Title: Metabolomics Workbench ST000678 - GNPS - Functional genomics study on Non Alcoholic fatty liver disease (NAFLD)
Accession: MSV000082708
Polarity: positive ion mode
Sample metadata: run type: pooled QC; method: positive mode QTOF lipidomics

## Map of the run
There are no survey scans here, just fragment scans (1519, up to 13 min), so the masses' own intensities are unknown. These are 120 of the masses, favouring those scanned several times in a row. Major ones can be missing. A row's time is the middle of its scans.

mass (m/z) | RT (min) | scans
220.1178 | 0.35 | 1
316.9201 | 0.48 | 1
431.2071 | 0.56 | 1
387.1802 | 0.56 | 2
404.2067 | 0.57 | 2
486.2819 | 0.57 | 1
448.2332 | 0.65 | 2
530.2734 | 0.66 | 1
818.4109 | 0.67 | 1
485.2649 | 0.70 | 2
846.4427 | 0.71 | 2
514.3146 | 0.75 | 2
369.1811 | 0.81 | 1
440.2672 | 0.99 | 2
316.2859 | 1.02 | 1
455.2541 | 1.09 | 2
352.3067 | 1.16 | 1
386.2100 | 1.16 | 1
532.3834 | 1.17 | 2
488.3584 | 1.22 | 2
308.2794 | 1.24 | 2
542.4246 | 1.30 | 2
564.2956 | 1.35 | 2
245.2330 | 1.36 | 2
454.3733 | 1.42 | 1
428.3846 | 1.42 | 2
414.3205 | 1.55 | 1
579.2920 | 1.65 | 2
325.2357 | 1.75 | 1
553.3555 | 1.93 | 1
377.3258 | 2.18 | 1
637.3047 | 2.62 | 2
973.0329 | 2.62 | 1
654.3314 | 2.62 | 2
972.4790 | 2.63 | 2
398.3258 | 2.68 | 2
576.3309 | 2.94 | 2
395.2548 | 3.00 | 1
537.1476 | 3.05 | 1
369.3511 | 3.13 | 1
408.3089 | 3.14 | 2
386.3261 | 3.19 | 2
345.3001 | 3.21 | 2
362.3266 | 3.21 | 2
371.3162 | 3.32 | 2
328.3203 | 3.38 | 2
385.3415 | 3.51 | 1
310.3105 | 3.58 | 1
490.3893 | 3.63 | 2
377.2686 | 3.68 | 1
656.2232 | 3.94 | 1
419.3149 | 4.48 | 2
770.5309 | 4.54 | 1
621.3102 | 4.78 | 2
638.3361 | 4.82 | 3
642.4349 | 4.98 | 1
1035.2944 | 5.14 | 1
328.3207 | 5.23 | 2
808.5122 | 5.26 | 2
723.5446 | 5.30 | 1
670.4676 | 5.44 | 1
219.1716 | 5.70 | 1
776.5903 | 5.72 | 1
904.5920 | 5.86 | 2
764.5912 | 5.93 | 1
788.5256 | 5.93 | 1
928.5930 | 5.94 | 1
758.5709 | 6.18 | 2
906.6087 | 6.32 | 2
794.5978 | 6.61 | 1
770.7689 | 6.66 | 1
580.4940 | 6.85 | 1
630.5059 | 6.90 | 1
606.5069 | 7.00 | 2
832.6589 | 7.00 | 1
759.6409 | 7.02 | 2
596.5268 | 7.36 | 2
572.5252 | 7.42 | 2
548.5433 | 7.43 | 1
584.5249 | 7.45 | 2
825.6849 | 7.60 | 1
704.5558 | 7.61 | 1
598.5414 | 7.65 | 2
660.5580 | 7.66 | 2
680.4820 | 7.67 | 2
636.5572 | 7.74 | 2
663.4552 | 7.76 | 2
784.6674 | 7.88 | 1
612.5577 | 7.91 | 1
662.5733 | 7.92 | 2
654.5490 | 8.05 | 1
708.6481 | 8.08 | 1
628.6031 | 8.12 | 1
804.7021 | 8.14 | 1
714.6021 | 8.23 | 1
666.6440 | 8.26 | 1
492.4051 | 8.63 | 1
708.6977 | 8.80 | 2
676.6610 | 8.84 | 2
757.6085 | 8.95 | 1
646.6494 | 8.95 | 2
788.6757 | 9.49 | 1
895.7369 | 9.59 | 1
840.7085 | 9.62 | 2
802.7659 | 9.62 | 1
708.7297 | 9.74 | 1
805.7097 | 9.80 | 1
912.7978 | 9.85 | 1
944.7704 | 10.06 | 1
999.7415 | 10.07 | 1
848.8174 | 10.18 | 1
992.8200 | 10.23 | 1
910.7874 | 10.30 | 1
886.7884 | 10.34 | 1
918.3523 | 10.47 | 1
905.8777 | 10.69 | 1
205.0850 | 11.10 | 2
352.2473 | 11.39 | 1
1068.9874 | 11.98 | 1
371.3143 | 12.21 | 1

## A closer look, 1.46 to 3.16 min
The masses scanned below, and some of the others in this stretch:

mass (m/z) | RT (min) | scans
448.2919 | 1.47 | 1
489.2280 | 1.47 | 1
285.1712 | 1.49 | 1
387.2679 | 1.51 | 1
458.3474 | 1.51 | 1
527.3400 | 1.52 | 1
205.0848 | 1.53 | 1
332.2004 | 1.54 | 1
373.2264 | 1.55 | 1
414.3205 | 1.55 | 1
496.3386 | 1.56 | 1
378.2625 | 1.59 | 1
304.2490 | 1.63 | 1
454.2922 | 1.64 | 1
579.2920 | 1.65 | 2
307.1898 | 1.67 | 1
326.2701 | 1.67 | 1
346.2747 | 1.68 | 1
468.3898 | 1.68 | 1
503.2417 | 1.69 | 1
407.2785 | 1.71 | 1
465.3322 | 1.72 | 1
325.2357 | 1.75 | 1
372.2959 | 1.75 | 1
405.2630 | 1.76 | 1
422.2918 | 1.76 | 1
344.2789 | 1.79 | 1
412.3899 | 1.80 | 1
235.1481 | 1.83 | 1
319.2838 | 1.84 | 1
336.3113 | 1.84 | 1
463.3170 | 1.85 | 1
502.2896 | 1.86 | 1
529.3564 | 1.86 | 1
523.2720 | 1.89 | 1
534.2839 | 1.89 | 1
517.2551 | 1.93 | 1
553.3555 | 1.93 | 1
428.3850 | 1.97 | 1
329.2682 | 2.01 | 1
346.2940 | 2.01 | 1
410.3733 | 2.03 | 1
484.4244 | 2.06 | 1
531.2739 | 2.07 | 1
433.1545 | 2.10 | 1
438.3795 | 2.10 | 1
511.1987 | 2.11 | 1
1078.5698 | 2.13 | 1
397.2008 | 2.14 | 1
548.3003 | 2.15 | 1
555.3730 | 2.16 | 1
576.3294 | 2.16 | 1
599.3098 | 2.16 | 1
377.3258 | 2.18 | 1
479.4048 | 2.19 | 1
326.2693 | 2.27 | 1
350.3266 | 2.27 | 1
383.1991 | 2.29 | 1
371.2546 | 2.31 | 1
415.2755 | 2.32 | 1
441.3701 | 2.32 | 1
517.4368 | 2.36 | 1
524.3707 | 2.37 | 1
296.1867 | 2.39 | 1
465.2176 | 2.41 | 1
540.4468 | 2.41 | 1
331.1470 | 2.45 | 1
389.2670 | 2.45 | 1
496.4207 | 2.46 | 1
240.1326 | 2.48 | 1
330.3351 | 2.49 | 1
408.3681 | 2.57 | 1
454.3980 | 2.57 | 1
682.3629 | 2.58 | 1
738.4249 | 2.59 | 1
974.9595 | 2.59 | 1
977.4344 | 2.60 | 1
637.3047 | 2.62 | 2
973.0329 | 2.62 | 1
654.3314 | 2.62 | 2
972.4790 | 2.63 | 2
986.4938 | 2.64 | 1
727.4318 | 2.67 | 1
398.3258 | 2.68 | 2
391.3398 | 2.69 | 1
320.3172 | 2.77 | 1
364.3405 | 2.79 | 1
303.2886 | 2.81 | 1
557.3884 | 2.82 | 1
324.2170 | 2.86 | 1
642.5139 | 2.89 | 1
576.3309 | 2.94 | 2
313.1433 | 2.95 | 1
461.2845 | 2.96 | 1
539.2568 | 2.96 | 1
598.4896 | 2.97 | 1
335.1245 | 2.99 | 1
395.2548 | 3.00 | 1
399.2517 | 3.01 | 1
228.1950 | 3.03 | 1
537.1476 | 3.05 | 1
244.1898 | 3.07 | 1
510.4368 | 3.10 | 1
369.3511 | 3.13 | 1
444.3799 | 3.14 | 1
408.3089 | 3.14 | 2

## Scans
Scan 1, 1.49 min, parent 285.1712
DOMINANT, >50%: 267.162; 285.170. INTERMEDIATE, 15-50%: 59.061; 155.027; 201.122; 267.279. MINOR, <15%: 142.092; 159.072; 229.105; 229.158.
Tentative composition C15H25O5+. Possibly formed in the source.

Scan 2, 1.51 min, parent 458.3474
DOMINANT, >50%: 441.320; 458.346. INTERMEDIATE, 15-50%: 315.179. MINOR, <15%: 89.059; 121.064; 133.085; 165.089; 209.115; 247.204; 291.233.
C25H48NO6+; most likely C25H44O6 as [M+NH4]+. No structure assigned.
Structure candidates for C25H44O6 [M+NH4]+, most likely first:
- CCCCCCC(C)(C)c1ccc(OCCOCCOCCOCCOCCO)cc1 0.50
- CCCCCCCCCc1ccc(OCCOCCOCCOCCOCCO)cc1 0.06
- CCC(C)CCC(CC)c1ccc(OCCOCCOCCOCCOCCO)cc1 0.04
- CCCCCC(C)(CC)c1ccc(OCCOCCOCCOCCOCCO)cc1 0.04
- none of these 0.36
Peaks:
- 121.064 = C8H9O+
- 247.204 = C17H27O+
- 315.179 = C16H27O6+
- 441.320 = C25H45O6+ loss of NH3
- 458.346 = C25H48NO6+ precursor

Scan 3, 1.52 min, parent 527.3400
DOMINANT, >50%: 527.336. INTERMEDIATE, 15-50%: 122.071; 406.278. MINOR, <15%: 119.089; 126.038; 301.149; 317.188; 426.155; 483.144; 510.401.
C30H47N4O2S+; most likely C30H47N4O2S as [M]+. No structure assigned. Class: Diazines.
Structure candidates for C30H47N4O2S [M]+, most likely first:
- CCCCCC=CCC=CCCCCCCCC(=O)OCCc1sc[n+](Cc2cnc(C)nc2N)c1C (in silico) 0.13
- CCCCCC=CCC=CCCCCCCCC(=O)Nc1nc(C)ncc1C[n+]1csc(CCO)c1C (in silico) 0.06
- none of these 0.81
Peaks:
- 122.071 = C6H8N3+
- 126.038 = C6H8NS+
- 301.149 = C16H21N4S+
- 406.278 = C24H40NO2S+
- 527.336 = C30H47N4O2S+ precursor

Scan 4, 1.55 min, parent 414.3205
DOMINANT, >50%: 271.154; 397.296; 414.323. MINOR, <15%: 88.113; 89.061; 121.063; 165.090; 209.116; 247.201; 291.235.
The ion is C23H44NO5+.
Peaks:
- 121.063 = C8H9O+
- 165.090 = C10H13O2+
- 209.116 = C12H17O3+
- 271.154 = C14H23O5+
- 397.296 = C23H41O5+ loss of NH3
- 414.323 = C23H44NO5+ precursor

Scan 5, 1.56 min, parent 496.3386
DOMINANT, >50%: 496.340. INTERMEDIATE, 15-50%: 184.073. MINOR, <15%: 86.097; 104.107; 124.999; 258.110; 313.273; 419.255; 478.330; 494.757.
LPC 16:0, C24H50NO7P, [M+H]+; lysophosphatidylcholine by its class-specific fragments.
Peaks:
- 104.107 = C5H14NO+
- 124.999 = C2H6O4P+
- 184.073 = C5H15NO4P+
- 313.273 = C19H37O3+
- 478.330 = C24H49NO6P+ loss of H2O
- 496.340 = C24H51NO7P+ precursor

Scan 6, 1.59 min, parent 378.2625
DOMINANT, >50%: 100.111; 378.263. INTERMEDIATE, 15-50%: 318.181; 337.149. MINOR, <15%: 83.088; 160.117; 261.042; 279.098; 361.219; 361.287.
Low-mass fragments fit 100.111 C6H14N+.

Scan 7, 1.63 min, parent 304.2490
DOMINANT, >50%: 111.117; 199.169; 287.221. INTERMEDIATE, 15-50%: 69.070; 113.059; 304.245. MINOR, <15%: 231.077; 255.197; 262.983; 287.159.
The ion is C16H34NO4+. Class: Carboxylic acids and derivatives.
Peaks:
- 69.070 = C5H9+
- 111.117 = C8H15+
- 113.059 = C6H9O2+
- 199.169 = C12H23O2+
- 255.197 = C15H27O3+
- 287.221 = C16H31O4+ loss of NH3
- 304.245 = C16H34NO4+ precursor

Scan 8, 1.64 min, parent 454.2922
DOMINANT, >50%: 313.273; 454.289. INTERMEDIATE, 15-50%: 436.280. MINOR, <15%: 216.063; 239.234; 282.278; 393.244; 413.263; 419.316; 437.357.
Level 3: LPE 16:0 | C21H44NO7P | [M+H]+.
Peaks:
- 282.278 = C18H36NO+
- 313.273 = C19H37O3+
- 413.263 = C19H42O7P+ loss of C2H3N
- 436.280 = C21H43NO6P+ loss of H2O
- 454.289 = C21H45NO7P+ precursor

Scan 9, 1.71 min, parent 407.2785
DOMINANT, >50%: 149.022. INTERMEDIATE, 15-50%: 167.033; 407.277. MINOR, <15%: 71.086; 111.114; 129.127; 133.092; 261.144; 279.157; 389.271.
The ion is C24H39O5+.
Peaks:
- 71.086 = C5H11+
- 129.127 = C8H17O+
- 149.022 = C8H5O3+
- 167.033 = C8H7O4+
- 279.157 = C16H23O4+
- 389.271 = C24H37O4+ loss of H2O
- 407.277 = C24H39O5+ precursor

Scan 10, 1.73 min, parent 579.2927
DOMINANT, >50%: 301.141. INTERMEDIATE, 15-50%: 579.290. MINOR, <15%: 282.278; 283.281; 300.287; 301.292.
The ion is C32H44NaO8+.

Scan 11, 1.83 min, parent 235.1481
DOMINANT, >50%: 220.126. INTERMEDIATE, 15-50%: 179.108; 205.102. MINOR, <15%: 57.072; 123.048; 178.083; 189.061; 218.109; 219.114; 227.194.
The ion is C18H19+. Possibly formed in the source.
Peaks:
- 205.102 = C16H13+ loss of C2H6

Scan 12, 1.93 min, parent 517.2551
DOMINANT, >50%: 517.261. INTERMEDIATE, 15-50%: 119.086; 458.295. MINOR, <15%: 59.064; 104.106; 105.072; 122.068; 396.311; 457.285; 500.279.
Low-mass fragments fit 119.086 C9H11+, 104.106 C5H14NO+. Possible markers: 104.106 (choline).

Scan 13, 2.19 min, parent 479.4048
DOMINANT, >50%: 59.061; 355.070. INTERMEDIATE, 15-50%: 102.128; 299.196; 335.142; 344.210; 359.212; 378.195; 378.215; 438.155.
Tentative composition C25H55N2O6+. Another ion of the same compound would help confirm this.

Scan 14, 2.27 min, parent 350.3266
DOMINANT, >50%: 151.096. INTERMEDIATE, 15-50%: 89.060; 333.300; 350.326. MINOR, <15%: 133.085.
[M+NH4]+ of C19H40O4; a weak lead is 2-[2-(2-tridecoxyethoxy)ethoxy]ethanol, CCCCCCCCCCCCCOCCOCCOCCO or something close to it. Class: Organooxygen compounds.
Peaks:
- 151.096 = C6H15O4+
- 333.300 = C19H41O4+ loss of NH3
- 350.326 = C19H44NO4+ precursor

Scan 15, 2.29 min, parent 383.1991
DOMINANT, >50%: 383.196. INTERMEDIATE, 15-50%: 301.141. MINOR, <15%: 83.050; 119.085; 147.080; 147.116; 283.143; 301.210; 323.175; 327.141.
Low-mass fragments fit 119.085 C9H11+, 83.050 C5H7O+.

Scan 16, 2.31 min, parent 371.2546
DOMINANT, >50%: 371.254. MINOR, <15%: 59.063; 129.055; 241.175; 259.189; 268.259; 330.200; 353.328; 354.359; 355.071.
Comes out with scan 14, and the two masses fit one molecule, C19H40O4, as [M+NH4]+ there and [M+K]+ here. That would make the ion C19H40KO4+.

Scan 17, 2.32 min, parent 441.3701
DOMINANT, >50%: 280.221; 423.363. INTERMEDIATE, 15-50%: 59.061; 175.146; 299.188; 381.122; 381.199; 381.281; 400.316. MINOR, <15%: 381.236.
Low-mass fragments fit 59.061 C2H7N2+.

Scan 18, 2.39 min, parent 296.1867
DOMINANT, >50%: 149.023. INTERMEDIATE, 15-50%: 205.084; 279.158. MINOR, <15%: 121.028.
[M+NH4]+ of C16H22O4; probably Dibutyl phthalate, CCCCOC(=O)c1ccccc1C(=O)OCCCC or a near isomer.
Structure candidates for C16H22O4 [M+NH4]+, most likely first:
- Dibutyl phthalate, CCCCOC(=O)c1ccccc1C(=O)OCCCC 0.45
- Diisobutyl phthalate, CC(C)COC(=O)c1ccccc1C(=O)OCC(C)C 0.03
- none of these 0.52
Peaks:
- 149.023 = C8H5O3+
- 279.158 = C16H23O4+ loss of NH3

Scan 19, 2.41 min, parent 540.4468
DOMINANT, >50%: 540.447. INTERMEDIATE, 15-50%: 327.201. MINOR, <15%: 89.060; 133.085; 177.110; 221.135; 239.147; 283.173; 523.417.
C28H62NO8+; most likely C28H58O8 as [M+NH4]+. No structure assigned.
Structure candidates for C28H58O8 [M+NH4]+, most likely first:
- CCCCCCCCCCCCCCOCCOCCOCCOCCOCCOCCOCCO 0.26
- CCCCCCCCCCCCC(C)OCCOCCOCCOCCOCCOCCOCCO (in silico) 0.06
- none of these 0.68
Peaks:
- 327.201 = C14H31O8+
- 523.417 = C28H59O8+ loss of NH3
- 540.447 = C28H62NO8+ precursor

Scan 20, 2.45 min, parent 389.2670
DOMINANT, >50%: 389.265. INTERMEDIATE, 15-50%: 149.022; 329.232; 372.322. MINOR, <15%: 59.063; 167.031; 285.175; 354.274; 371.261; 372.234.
The ion is C24H37O4+. A better scan would help confirm this.

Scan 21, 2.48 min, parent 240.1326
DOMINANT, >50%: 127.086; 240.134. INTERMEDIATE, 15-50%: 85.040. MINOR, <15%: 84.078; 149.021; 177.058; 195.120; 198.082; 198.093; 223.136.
Candidate ion formulas, none certain: C11H18N3O3+ 0.22. Low-mass fragments fit 85.040 C3H5N2O+.

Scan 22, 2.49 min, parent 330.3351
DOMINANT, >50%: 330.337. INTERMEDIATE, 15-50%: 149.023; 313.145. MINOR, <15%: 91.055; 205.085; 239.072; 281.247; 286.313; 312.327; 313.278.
Tentative composition C20H44NO2+.

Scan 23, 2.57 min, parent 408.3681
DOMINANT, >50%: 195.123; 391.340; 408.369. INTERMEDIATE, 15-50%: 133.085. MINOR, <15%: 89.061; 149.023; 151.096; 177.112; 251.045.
[M+NH4]+ of C22H46O5; a weak lead is 2-[2-[2-(2-tetradecoxyethoxy)ethoxy]ethoxy]ethanol, CCCCCCCCCCCCCCOCCOCCOCCOCCO or something close to it.
Peaks:
- 195.123 = C8H19O5+
- 391.340 = C22H47O5+ loss of NH3
- 408.369 = C22H50NO5+ precursor

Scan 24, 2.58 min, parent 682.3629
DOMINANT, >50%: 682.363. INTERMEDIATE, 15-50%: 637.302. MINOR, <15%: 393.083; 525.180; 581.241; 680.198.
Candidate ion formulas, none certain: C35H56NO10S+ 0.13. Losses from the precursor: C2H7N to 637.302.

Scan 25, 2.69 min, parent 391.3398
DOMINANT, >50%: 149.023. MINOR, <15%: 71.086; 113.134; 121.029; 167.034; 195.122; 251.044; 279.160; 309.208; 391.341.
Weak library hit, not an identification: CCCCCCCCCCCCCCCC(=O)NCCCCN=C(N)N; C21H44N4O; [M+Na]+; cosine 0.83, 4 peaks.

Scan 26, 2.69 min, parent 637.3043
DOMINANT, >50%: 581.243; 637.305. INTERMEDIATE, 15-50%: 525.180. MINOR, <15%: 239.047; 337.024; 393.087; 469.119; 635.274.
Tentative composition C33H51O8P2+. Another ion of the same compound would help confirm this.
Peaks:
- 393.087 = C15H23O8P2+
- 469.119 = C21H27O8P2+
- 525.180 = C25H35O8P2+
- 581.243 = C29H43O8P2+ loss of C4H8
- 637.305 = C33H51O8P2+ precursor

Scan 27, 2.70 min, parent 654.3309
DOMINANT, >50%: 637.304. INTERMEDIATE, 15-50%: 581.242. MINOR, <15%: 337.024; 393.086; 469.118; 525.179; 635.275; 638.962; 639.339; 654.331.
[M+NH4]+ of C33H50O8P2; best candidate, uncertain: CC(C)(C)c1ccc(OP2(=O)OCC3(CO2)COP(=O)(Oc2ccc(C(C)(C)C)cc2C(C)(C)C)OC3)c(C(C)(C)C)c1.
Structure candidates for C33H50O8P2 [M+NH4]+, most likely first:
- CC(C)(C)c1ccc(OP2(=O)OCC3(CO2)COP(=O)(Oc2ccc(C(C)(C)C)cc2C(C)(C)C)OC3)c(C(C)(C)C)c1 0.63
- none of these 0.37
Peaks:
- 393.086 = C15H23O8P2+
- 469.118 = C21H27O8P2+
- 525.179 = C25H35O8P2+
- 581.242 = C29H43O8P2+ loss of C4H11N
- 637.304 = C33H51O8P2+ loss of NH3
- 654.331 = C33H54NO8P2+ precursor

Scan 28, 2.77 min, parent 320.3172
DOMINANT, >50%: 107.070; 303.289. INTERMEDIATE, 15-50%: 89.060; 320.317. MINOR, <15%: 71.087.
[M+NH4]+ of C18H38O3; a weak lead is 2-(2-tetradecoxyethoxy)ethanol, CCCCCCCCCCCCCCOCCOCCO or something close to it.
Peaks:
- 107.070 = C4H11O3+
- 303.289 = C18H39O3+ loss of NH3
- 320.317 = C18H42NO3+ precursor

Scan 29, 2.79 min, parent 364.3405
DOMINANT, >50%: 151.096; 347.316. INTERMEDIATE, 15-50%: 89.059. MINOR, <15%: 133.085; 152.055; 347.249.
[M+NH4]+ of C20H42O4; probably 2-[2-(2-tetradecoxyethoxy)ethoxy]ethanol, CCCCCCCCCCCCCCOCCOCCOCCO or a near isomer.
Peaks:
- 151.096 = C6H15O4+
- 347.316 = C20H43O4+ loss of NH3

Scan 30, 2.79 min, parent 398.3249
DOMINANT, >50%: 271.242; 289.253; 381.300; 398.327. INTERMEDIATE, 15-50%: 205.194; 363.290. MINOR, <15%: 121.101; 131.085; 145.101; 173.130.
C23H44NO4+; most likely C23H40O4 as [M+NH4]+. No structure assigned.
Peaks:
- 121.101 = C9H13+
- 131.085 = C10H11+
- 145.101 = C11H13+
- 205.194 = C15H25+
- 271.242 = C20H31+
- 289.253 = C20H33O+
- 363.290 = C23H39O3+ loss of H2O + NH3
- 381.300 = C23H41O4+ loss of NH3
- 398.327 = C23H44NO4+ precursor

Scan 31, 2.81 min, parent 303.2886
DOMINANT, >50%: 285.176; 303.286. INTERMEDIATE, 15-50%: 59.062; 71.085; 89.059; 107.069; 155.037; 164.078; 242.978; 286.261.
Comes out with scan 28, and the two masses fit one molecule, C18H38O3, as [M+NH4]+ there and [M+H]+ here. So this ion is probably C18H39O3+.

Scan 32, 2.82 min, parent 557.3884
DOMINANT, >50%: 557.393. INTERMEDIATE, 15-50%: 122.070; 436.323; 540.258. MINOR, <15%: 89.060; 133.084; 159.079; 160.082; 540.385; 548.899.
Tentative composition C32H53N4O2S+. A better scan would help confirm this.

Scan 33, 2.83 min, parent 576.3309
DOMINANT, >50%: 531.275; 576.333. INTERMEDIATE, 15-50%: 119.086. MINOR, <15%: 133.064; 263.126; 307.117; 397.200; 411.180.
Losses from the precursor: C2H7N to 531.275. Low-mass fragments fit 119.086 C9H11+.

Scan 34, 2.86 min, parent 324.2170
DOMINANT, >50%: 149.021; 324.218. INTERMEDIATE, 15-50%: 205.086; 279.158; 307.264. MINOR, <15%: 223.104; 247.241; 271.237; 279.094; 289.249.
Tentative composition C18H30NO4+. A better scan would help confirm this.

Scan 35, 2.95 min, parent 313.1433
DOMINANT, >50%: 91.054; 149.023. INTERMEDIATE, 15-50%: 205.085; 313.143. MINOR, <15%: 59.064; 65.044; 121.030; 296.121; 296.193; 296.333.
[M+H]+ of C19H20O4; probably Benzyl butyl phthalate, CCCCOC(=O)c1ccccc1C(=O)OCc1ccccc1 or a near isomer.
Structure candidates for C19H20O4 [M+H]+, most likely first:
- Benzyl butyl phthalate, CCCCOC(=O)c1ccccc1C(=O)OCc1ccccc1 0.44
- none of these 0.56
Peaks:
- 91.054 = C7H7+
- 149.023 = C8H5O3+
- 205.085 = C12H13O3+
- 313.143 = C19H21O4+ precursor

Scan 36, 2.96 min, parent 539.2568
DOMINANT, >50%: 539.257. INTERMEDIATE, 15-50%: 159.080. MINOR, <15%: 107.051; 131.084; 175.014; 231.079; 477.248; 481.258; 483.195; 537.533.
Losses from the precursor: C4H8 to 483.195.

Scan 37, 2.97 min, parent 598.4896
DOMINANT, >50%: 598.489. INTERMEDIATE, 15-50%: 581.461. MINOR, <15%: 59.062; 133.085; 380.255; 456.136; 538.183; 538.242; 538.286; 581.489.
The ion is C31H68NO9+. A better scan would help confirm this.

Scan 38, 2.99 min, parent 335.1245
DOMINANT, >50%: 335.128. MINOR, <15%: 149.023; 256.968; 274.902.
Tentative composition C19H20NaO4+. A better scan would help confirm this.
Peaks:
- 149.023 = C8H5O3+
- 335.128 = C19H20NaO4+ precursor

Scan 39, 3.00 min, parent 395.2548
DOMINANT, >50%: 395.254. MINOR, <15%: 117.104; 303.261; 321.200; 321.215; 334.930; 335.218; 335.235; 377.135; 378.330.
Losses from the precursor: C2H4O2 to 335.235.

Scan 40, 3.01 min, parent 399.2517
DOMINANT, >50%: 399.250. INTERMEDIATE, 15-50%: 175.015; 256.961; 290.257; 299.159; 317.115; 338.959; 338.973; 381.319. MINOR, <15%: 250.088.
Tentative composition C18H40O7P+.

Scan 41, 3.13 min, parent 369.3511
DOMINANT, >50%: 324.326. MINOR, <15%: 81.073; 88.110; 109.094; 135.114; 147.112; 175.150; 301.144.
Tentative composition C27H45+. The call may need more than this one scan.

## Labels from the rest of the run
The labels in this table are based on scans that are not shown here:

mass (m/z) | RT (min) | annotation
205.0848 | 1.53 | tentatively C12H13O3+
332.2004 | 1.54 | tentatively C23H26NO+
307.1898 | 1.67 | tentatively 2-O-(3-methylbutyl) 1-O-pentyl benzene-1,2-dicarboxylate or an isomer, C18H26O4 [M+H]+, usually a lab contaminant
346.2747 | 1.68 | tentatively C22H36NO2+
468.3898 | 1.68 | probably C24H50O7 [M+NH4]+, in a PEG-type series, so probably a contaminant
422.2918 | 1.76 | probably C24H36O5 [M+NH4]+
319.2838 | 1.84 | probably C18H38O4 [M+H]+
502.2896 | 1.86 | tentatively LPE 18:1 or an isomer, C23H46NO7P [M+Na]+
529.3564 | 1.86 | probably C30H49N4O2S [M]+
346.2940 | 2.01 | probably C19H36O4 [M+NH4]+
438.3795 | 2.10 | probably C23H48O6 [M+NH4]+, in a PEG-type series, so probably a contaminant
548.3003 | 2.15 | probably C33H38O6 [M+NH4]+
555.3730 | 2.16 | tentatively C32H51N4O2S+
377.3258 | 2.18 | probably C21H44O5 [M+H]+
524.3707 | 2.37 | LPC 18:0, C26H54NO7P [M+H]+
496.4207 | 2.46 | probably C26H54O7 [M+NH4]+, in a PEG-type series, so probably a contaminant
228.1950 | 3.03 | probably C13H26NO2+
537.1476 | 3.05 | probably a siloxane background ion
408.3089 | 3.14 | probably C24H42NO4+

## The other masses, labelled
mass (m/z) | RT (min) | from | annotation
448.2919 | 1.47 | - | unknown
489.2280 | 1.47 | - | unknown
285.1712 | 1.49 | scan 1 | tentatively C15H25O5+
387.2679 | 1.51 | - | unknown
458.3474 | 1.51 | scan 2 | probably C25H44O6 [M+NH4]+, in a PEG-type series, so probably a contaminant
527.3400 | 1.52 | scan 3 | probably C30H47N4O2S [M]+
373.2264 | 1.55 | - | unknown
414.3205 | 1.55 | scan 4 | C23H44NO5+, in a PEG-type series, so probably a contaminant
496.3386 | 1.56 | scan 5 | LPC 16:0, C24H50NO7P [M+H]+
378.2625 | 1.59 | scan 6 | unknown
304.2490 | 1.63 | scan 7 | C16H34NO4+
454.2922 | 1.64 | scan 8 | LPE 16:0, C21H44NO7P [M+H]+
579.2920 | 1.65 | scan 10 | C32H44NaO8+
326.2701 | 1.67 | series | likely an ethoxylated polymer, in a series with steps of C2H4O
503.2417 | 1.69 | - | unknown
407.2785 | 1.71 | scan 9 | C24H39O5+
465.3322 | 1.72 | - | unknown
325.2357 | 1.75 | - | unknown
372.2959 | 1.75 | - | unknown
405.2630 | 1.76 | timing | probably [M+H]+ of the molecule that gives 422.2918 (C24H36O5)
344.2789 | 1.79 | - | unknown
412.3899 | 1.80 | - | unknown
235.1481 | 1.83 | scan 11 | probably C18H19+
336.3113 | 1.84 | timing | probably [M+NH4]+ of the molecule that gives 319.2838 (C18H38O4)
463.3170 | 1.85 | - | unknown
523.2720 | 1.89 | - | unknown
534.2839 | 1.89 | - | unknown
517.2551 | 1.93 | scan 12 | unknown
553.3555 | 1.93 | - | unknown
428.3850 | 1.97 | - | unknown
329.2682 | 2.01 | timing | probably [M+H]+ of the molecule that gives 346.2940 (C19H36O4)
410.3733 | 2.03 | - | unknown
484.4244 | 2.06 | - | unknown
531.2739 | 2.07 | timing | probably [M+H]+ of the molecule that gives 548.3003 (C33H38O6)
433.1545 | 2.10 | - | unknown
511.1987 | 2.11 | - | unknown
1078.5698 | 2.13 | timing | probably [2M+NH4]+ of the molecule that gives 548.3003 (C33H38O6)
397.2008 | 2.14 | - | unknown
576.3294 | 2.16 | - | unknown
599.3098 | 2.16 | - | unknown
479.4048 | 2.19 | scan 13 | tentatively C25H55N2O6+
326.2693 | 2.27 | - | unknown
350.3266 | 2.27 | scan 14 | tentatively 2-[2-(2-tridecoxyethoxy)ethoxy]ethanol or an isomer, C19H40O4 [M+NH4]+, usually a lab contaminant
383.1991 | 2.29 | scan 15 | unknown
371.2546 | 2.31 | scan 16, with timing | probably [M+K]+ of the molecule that gives 350.3266 (tentatively 2-[2-(2-tridecoxyethoxy)ethoxy]ethanol or an isomer), usually a lab contaminant
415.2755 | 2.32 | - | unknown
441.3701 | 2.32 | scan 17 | unknown
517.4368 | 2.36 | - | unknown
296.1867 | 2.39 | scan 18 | likely Dibutyl phthalate or an isomer, C16H22O4 [M+NH4]+, usually a lab contaminant
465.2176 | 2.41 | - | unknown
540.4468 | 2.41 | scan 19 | probably C28H58O8 [M+NH4]+, in a PEG-type series, so probably a contaminant
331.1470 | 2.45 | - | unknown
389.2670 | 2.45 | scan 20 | probably C24H37O4+
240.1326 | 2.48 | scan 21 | unknown
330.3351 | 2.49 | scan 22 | tentatively C20H44NO2+
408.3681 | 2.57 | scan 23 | tentatively 2-[2-[2-(2-tetradecoxyethoxy)ethoxy]ethoxy]ethanol or an isomer, C22H46O5 [M+NH4]+, usually a lab contaminant
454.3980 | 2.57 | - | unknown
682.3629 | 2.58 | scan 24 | unknown
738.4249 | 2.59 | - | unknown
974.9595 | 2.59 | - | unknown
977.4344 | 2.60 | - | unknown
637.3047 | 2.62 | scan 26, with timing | probably [M+H]+ of the molecule that gives 654.3314 (C33H50O8P2), usually a lab contaminant
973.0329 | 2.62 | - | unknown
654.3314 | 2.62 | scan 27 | tentatively CC(C)(C)c1ccc(OP2(=O)OCC3(CO2)COP(=O)(Oc2ccc(C(C)(C)C)cc2C(C)(C)C)OC3)c(C(C)(C)C)c1, C33H50O8P2 [M+NH4]+, usually a lab contaminant
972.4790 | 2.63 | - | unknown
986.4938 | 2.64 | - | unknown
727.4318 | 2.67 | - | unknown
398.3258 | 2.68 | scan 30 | probably C23H40O4 [M+NH4]+
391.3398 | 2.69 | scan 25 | unknown
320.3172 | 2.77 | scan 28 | tentatively 2-(2-tetradecoxyethoxy)ethanol or an isomer, C18H38O3 [M+NH4]+, usually a lab contaminant
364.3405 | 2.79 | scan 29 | likely 2-[2-(2-tetradecoxyethoxy)ethoxy]ethanol or an isomer, C20H42O4 [M+NH4]+, usually a lab contaminant
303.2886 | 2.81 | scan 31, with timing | probably [M+H]+ of the molecule that gives 320.3172 (tentatively 2-(2-tetradecoxyethoxy)ethanol or an isomer), usually a lab contaminant
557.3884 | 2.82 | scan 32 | tentatively C32H53N4O2S+
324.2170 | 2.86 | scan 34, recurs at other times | tentatively C18H30NO4+ (perhaps background, or a peak's tail)
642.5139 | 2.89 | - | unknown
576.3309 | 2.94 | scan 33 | unknown
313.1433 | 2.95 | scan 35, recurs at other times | likely Benzyl butyl phthalate or an isomer, C19H20O4 [M+H]+, usually a lab contaminant (perhaps background, or a peak's tail)
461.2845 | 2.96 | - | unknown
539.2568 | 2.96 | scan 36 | unknown
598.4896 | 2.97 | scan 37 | probably C31H68NO9+
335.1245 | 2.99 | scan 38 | tentatively C19H20NaO4+
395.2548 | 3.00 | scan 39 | unknown
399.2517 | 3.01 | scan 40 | tentatively C18H40O7P+
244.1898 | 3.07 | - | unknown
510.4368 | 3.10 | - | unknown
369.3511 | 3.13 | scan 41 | tentatively C27H45+
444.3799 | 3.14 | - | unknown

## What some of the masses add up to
- At 1.76 min, 2 masses probably come from one molecule, C24H36O5: 422.2918 [M+NH4]+ and 405.2630 [M+H]+.
- At 1.84 min, 2 masses probably come from one molecule, C18H38O4: 319.2838 [M+H]+ and 336.3113 [M+NH4]+.
- At 2.01 min, 2 masses probably come from one molecule, C19H36O4: 346.2940 [M+NH4]+ and 329.2682 [M+H]+.
- At 2.15 min, 3 masses probably come from one molecule, C33H38O6: 548.3003 [M+NH4]+, 531.2739 [M+H]+ and 1078.5698 [2M+NH4]+.
- At 2.27 min, 2 masses probably come from one molecule, tentatively 2-[2-(2-tridecoxyethoxy)ethoxy]ethanol or an isomer (C19H40O4), usually a lab contaminant: 350.3266 [M+NH4]+ and 371.2546 [M+K]+.
- At 2.62 min, 2 masses probably come from one molecule, tentatively CC(C)(C)c1ccc(OP2(=O)OCC3(CO2)COP(=O)(Oc2ccc(C(C)(C)C)cc2C(C)(C)C)OC3)c(C(C)(C)C)c1 (C33H50O8P2), usually a lab contaminant: 654.3314 [M+NH4]+ and 637.3047 [M+H]+.
- At 2.77 min, 2 masses probably come from one molecule, tentatively 2-(2-tetradecoxyethoxy)ethanol or an isomer (C18H38O3), usually a lab contaminant: 320.3172 [M+NH4]+ and 303.2886 [M+H]+.